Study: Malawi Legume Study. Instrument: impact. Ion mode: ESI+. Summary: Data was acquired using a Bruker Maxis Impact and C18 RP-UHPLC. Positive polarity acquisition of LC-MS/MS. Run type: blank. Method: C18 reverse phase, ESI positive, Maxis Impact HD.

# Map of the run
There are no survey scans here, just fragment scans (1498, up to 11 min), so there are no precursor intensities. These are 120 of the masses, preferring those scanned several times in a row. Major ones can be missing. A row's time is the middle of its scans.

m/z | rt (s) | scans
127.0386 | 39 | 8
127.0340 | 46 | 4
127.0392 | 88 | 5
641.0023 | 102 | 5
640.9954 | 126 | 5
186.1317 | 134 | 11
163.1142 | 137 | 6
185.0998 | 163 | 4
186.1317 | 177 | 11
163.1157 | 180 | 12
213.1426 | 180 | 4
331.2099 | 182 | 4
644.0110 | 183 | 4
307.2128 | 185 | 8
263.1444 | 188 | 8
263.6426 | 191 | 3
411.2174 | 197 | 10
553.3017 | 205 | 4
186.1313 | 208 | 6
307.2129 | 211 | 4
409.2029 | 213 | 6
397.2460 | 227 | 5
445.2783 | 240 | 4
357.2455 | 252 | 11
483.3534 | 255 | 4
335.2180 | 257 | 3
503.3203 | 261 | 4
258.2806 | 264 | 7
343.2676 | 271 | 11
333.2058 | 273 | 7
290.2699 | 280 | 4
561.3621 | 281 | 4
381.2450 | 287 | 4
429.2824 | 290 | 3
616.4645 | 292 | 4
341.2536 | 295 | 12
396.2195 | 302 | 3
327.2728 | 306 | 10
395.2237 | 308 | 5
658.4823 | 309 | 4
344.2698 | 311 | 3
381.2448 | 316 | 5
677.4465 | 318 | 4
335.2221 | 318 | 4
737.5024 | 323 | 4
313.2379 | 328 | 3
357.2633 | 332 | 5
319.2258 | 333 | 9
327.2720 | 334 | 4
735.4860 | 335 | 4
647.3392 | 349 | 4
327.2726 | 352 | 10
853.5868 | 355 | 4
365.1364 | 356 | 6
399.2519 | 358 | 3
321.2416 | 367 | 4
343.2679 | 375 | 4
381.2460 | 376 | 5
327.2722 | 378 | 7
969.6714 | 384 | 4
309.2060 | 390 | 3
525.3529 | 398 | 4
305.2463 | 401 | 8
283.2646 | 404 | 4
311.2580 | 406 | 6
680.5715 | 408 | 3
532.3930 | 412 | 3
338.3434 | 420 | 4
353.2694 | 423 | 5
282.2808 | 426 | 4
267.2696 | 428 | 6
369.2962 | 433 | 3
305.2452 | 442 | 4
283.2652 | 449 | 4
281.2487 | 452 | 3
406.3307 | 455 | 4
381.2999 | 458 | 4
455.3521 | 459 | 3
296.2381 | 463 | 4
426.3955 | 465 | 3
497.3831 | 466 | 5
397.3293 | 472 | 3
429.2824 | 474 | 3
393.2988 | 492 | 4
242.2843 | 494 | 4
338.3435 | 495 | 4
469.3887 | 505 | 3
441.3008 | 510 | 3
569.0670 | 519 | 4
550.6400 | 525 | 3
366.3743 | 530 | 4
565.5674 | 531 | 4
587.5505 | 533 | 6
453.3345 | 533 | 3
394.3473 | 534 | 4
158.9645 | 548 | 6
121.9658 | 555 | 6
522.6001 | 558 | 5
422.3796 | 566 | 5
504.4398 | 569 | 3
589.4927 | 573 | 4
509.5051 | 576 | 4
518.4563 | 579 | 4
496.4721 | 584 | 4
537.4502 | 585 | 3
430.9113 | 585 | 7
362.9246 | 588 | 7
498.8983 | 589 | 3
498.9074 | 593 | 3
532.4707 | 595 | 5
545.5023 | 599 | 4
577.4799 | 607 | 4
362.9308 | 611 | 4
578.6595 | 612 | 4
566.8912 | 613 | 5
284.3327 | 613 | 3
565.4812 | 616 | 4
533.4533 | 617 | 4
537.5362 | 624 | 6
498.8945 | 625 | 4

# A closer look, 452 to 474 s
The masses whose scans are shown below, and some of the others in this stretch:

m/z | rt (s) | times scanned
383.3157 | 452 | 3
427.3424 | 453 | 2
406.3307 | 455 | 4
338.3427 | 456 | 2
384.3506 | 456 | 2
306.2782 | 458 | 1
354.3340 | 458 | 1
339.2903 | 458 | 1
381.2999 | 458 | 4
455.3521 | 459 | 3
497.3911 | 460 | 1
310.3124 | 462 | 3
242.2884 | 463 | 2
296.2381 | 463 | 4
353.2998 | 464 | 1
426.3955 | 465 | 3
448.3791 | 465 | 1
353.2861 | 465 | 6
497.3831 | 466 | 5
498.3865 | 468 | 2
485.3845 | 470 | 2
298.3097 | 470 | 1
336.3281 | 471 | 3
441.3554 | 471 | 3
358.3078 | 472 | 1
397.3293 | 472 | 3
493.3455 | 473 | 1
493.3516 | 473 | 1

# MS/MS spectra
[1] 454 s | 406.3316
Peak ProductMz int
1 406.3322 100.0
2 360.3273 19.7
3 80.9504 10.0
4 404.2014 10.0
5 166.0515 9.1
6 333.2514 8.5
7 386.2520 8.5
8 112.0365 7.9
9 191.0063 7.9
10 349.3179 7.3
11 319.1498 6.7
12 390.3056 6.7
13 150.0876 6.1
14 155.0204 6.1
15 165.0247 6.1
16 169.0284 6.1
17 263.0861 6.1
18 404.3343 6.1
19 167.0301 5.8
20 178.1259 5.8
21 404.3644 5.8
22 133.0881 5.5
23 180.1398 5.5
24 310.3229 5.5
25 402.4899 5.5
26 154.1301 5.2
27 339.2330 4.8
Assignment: Best ion formula, uncertain: C25H44NO3+.

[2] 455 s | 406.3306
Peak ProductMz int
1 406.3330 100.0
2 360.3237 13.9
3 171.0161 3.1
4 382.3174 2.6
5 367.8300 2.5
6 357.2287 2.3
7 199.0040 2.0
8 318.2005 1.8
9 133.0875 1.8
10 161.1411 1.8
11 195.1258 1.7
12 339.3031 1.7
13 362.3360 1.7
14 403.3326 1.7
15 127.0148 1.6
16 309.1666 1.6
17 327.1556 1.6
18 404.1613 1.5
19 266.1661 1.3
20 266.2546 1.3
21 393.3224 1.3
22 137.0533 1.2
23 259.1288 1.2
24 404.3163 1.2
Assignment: Best ion formula, uncertain: C25H44NO3+. This scan alone may not settle the call.

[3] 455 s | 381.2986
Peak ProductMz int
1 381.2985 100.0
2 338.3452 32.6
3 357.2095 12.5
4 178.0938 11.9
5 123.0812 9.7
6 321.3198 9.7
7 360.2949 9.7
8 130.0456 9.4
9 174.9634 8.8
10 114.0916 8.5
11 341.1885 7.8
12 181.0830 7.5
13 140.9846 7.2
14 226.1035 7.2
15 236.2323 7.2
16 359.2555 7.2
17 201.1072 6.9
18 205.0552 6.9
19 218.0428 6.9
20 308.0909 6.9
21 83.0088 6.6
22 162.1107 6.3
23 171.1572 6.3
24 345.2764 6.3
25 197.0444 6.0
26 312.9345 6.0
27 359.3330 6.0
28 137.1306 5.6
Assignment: Mass differences fit 2 H2O to 345.2764. By mass alone: 123.0812 C8H11O+. No confident formula. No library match.

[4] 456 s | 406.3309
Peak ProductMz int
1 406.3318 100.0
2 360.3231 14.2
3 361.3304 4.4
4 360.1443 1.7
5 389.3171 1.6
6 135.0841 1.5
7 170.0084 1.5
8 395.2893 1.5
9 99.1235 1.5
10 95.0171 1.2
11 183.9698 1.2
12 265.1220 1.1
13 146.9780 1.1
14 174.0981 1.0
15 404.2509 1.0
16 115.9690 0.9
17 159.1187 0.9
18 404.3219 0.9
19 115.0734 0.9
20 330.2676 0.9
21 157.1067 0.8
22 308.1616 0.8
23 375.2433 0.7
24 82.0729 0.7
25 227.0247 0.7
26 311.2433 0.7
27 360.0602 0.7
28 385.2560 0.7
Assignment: Best ion formula, uncertain: C25H44NO3+.

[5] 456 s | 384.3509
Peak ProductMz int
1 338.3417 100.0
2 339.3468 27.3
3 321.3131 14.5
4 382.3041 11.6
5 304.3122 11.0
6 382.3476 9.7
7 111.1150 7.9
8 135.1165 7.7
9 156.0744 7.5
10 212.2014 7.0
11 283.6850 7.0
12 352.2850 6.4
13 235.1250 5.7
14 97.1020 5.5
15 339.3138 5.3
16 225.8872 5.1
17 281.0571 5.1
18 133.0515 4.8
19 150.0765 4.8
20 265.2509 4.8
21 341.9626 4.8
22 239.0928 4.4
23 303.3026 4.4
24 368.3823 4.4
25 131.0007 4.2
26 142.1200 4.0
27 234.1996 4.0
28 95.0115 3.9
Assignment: The ion is C23H46NO3+. This scan alone may not settle the call.
Peaks:
- 338.3417 C22H44NO+ loss of CH2O2
- 321.3131 C22H41O+ loss of CH5NO2
- 303.3026 C22H39+
- 265.2509 C18H33O+
- 212.2014 C13H26NO+
- 135.1165 C10H15+
- 97.1020 C7H13+

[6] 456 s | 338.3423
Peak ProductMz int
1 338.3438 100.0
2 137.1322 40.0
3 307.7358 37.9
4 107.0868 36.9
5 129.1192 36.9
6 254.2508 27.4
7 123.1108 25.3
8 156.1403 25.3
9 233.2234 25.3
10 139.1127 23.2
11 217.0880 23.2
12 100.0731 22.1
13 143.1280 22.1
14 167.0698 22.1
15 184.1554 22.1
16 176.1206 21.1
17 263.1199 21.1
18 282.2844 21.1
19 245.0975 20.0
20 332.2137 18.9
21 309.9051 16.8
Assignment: Best ion formula, uncertain: C22H44NO+. This scan alone may not settle the call.

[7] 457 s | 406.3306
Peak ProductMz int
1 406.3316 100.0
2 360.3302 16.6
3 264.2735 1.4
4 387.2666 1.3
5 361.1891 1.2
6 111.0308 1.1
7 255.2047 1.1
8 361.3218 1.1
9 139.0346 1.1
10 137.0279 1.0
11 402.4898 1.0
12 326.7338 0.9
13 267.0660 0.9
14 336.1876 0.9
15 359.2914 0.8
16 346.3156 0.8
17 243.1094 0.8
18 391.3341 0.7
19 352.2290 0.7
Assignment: Best ion formula, uncertain: C25H44NO3+.

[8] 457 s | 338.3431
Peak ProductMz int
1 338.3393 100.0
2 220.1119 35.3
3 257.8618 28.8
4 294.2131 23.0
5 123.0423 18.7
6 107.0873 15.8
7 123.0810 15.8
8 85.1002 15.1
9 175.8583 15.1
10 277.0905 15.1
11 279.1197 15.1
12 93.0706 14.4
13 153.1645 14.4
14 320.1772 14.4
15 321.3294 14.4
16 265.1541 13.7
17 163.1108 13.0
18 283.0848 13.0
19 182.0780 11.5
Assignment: Best ion formula, uncertain: C22H44NO+. This scan alone may not settle the call.

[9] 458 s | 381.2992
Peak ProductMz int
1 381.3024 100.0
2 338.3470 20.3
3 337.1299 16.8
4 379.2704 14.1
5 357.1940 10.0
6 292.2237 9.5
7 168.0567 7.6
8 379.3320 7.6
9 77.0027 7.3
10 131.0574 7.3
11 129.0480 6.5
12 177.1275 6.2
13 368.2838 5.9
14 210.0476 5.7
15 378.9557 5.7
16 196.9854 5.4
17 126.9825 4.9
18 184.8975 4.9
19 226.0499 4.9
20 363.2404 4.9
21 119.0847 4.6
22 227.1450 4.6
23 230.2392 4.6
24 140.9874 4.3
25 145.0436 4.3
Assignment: Best ion formula, uncertain: C23H41O4+. This scan alone may not settle the call.

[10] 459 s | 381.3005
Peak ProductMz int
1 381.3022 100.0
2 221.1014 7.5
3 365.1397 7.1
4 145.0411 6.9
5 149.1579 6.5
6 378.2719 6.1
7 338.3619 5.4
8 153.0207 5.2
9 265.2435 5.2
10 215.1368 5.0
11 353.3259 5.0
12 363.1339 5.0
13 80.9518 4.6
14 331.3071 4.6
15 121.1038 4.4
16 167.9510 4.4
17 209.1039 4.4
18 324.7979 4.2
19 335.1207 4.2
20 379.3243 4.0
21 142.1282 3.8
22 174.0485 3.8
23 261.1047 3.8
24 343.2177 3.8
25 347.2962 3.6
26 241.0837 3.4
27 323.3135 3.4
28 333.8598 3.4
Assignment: Best ion formula, uncertain: C23H41O4+. This scan alone may not settle the call.

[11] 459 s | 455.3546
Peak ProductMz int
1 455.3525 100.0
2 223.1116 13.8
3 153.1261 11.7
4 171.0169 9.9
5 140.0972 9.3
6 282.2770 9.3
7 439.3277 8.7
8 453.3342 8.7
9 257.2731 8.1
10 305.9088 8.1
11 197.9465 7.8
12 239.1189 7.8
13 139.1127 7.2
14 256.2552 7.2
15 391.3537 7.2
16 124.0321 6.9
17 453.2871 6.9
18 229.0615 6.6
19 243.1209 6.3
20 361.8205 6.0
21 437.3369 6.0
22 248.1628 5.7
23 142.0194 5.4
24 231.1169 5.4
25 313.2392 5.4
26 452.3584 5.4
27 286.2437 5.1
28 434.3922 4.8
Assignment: Best ion formula, uncertain: C30H47O3+. This scan alone may not settle the call.

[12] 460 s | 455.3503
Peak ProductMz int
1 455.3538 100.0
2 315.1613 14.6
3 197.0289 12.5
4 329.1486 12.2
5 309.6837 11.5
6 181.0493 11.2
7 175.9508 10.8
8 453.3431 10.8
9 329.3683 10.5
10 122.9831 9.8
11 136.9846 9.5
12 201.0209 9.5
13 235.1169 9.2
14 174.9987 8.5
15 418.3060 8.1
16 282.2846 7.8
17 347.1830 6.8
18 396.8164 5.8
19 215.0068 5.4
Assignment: Best ion formula, uncertain: C30H47O3+. This scan alone may not settle the call.

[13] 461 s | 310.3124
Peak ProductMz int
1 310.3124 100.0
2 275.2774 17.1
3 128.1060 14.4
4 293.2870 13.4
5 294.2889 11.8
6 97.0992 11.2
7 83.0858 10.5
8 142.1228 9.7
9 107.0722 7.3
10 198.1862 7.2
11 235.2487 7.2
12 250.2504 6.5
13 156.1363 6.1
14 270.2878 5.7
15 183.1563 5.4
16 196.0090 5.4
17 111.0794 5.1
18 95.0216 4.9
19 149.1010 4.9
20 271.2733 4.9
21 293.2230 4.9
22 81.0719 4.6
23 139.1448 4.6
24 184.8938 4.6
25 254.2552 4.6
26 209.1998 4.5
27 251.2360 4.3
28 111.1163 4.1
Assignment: Best ion formula, uncertain: C20H40NO+.

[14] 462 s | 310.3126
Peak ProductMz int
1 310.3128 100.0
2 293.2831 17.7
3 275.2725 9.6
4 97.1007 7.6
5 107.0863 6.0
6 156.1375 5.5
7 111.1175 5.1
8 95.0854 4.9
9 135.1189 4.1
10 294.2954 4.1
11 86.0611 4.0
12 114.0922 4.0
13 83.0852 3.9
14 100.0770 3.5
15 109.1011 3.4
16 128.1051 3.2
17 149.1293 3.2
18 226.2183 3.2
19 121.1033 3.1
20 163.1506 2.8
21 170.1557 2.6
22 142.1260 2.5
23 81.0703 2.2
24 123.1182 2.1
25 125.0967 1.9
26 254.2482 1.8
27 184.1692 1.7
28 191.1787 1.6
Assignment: A weak lead: FA 20:1 amide, C20H39NO, [M+H]+.
Peaks:
- 310.3128 C20H40NO+ precursor
- 293.2831 C20H37O+ loss of NH3
- 275.2725 C20H35+ loss of H2O + NH3
- 254.2482 C16H32NO+ loss of C4H8
- 226.2183 C14H28NO+ loss of C6H12
- 184.1692 C11H22NO+
- 156.1375 C9H18NO+
- 125.0967 C8H13O+
- 114.0922 C6H12NO+
- 111.1175 C8H15+
- 109.1011 C8H13+
- 107.0863 C8H11+
- 100.0770 C5H10NO+
- 97.1007 C7H13+
- 95.0854 C7H11+
- 86.0611 C4H8NO+
- 83.0852 C6H11+
- 81.0703 C6H9+

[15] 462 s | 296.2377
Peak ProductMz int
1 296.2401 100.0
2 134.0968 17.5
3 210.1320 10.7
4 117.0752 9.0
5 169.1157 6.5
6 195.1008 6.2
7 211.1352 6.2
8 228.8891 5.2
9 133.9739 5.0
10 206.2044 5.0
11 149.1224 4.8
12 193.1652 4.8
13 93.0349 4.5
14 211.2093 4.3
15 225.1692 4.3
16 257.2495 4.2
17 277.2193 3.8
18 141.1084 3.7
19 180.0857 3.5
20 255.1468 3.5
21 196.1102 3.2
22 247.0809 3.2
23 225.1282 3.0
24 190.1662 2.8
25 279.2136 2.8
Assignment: C21H30N+; most likely C21H29N as [M+H]+. No structure assigned.

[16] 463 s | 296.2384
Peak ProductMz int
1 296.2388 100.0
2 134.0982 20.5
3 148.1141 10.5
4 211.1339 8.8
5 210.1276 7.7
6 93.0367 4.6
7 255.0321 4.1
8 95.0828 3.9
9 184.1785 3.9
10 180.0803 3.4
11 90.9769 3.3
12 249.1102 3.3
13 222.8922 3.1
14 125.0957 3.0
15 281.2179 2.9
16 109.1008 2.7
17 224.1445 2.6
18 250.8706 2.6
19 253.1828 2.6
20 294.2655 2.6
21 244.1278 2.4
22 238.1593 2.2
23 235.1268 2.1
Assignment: C21H30N+; most likely C21H29N as [M+H]+. No structure assigned.

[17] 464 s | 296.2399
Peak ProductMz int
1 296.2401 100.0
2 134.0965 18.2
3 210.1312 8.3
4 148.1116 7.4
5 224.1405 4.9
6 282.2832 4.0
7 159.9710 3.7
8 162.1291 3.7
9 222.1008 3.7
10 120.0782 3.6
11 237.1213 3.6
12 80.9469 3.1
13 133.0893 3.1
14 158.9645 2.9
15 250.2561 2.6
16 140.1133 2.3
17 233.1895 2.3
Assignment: Best ion formula, uncertain: C21H30N+. This scan alone may not settle the call.

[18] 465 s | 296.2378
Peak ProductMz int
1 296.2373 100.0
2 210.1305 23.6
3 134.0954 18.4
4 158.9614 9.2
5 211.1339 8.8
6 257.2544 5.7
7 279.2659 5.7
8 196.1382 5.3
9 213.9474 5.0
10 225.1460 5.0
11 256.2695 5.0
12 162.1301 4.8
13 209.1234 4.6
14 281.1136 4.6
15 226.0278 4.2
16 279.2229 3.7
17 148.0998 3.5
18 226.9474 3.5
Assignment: Best ion formula, uncertain: C21H30N+.

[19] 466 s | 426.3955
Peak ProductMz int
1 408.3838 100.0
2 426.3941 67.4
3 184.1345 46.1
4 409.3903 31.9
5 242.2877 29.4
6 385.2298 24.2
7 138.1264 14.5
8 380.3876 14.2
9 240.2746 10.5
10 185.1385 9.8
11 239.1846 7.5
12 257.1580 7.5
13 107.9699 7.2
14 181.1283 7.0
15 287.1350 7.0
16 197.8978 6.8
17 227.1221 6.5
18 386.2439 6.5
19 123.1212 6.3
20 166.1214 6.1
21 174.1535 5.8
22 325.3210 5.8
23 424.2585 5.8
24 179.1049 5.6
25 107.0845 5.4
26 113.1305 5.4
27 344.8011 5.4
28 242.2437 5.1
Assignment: C26H52NO3+; most likely C26H51NO3 as [M+H]+. No structure assigned. This scan alone may not settle the call.
Peaks:
- 426.3941 C26H52NO3+ precursor
- 408.3838 C26H50NO2+ loss of H2O
- 380.3876 C25H50NO+ loss of CH2O2
- 184.1345 C10H18NO2+
- 107.0845 C8H11+

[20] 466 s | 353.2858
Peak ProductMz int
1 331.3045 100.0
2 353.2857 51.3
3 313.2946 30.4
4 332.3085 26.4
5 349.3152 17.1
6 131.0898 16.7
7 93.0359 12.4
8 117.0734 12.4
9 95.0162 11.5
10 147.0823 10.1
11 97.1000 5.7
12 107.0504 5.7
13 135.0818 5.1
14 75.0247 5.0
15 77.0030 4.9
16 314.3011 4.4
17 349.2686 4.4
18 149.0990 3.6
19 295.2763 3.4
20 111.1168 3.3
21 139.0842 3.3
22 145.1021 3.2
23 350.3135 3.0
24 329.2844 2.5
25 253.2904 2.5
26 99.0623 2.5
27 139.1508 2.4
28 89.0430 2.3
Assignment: By mass alone: 135.0818 C9H11O+, 107.0504 C7H7O+, 97.1000 C7H13+. No confident formula. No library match.

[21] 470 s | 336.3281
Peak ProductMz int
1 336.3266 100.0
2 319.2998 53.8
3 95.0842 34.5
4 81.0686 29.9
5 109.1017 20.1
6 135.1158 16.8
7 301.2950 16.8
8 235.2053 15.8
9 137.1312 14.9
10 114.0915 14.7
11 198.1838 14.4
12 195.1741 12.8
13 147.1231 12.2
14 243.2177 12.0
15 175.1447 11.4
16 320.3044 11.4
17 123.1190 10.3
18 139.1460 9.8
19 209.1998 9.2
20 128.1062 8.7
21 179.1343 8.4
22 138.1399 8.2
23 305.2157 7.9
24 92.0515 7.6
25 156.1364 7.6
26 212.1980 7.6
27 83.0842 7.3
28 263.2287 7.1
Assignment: A weak lead: FA 22:2 amide, C22H41NO, [M+H]+.

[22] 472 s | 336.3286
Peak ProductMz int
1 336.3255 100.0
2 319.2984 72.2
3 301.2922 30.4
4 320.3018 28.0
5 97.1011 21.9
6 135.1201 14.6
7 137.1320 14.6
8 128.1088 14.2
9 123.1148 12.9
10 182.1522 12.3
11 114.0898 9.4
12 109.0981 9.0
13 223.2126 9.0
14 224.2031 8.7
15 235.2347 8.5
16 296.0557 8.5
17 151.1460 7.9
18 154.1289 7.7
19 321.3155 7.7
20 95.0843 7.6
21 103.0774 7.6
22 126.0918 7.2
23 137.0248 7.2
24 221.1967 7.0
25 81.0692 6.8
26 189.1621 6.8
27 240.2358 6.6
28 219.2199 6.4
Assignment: The ion is C22H42NO+. This scan alone may not settle the call.

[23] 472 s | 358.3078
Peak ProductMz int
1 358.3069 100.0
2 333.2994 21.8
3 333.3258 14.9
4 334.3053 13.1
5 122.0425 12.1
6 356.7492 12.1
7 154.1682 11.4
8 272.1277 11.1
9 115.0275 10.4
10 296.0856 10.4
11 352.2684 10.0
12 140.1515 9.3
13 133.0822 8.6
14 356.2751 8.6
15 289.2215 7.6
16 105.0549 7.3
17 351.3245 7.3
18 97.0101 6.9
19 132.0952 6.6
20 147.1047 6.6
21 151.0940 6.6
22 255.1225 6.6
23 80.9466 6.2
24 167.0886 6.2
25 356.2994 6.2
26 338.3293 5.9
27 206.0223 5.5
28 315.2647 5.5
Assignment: Elutes with scan 21, and together they fit one molecule, C22H41NO, as [M+H]+ there and [M+Na]+ here. That would make the ion C22H41NNaO+.

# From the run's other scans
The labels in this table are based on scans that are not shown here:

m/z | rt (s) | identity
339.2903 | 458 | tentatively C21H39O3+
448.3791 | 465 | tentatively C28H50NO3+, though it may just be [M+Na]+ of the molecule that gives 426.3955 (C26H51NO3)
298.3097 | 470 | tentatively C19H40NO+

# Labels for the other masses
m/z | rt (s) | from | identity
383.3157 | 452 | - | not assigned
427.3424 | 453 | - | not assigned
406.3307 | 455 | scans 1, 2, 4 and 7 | tentatively C25H44NO3+
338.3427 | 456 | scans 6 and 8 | tentatively C22H44NO+
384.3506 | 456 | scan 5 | probably C23H46NO3+
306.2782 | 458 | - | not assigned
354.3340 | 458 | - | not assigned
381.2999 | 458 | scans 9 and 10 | tentatively C23H41O4+
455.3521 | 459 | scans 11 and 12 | tentatively C30H47O3+
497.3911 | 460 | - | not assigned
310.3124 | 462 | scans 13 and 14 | tentatively FA 20:1 amide, C20H39NO [M+H]+
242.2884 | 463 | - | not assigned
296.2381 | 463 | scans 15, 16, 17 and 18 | probably C21H29N [M+H]+
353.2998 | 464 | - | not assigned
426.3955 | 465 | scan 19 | probably C26H51NO3 [M+H]+
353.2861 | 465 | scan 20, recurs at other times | not assigned (perhaps background, or a peak's tail)
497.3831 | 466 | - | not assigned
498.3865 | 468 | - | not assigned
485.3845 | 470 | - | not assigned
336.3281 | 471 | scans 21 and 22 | tentatively FA 22:2 amide, C22H41NO [M+H]+, usually a lab contaminant
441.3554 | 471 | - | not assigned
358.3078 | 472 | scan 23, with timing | probably [M+Na]+ of the molecule that gives 336.3281 (tentatively FA 22:2 amide), usually a lab contaminant
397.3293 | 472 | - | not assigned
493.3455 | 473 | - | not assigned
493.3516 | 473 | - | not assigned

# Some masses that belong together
- At 471 s, 2 masses probably come from one molecule, tentatively FA 22:2 amide (C22H41NO), usually a lab contaminant: 336.3281 [M+H]+ and 358.3078 [M+Na]+.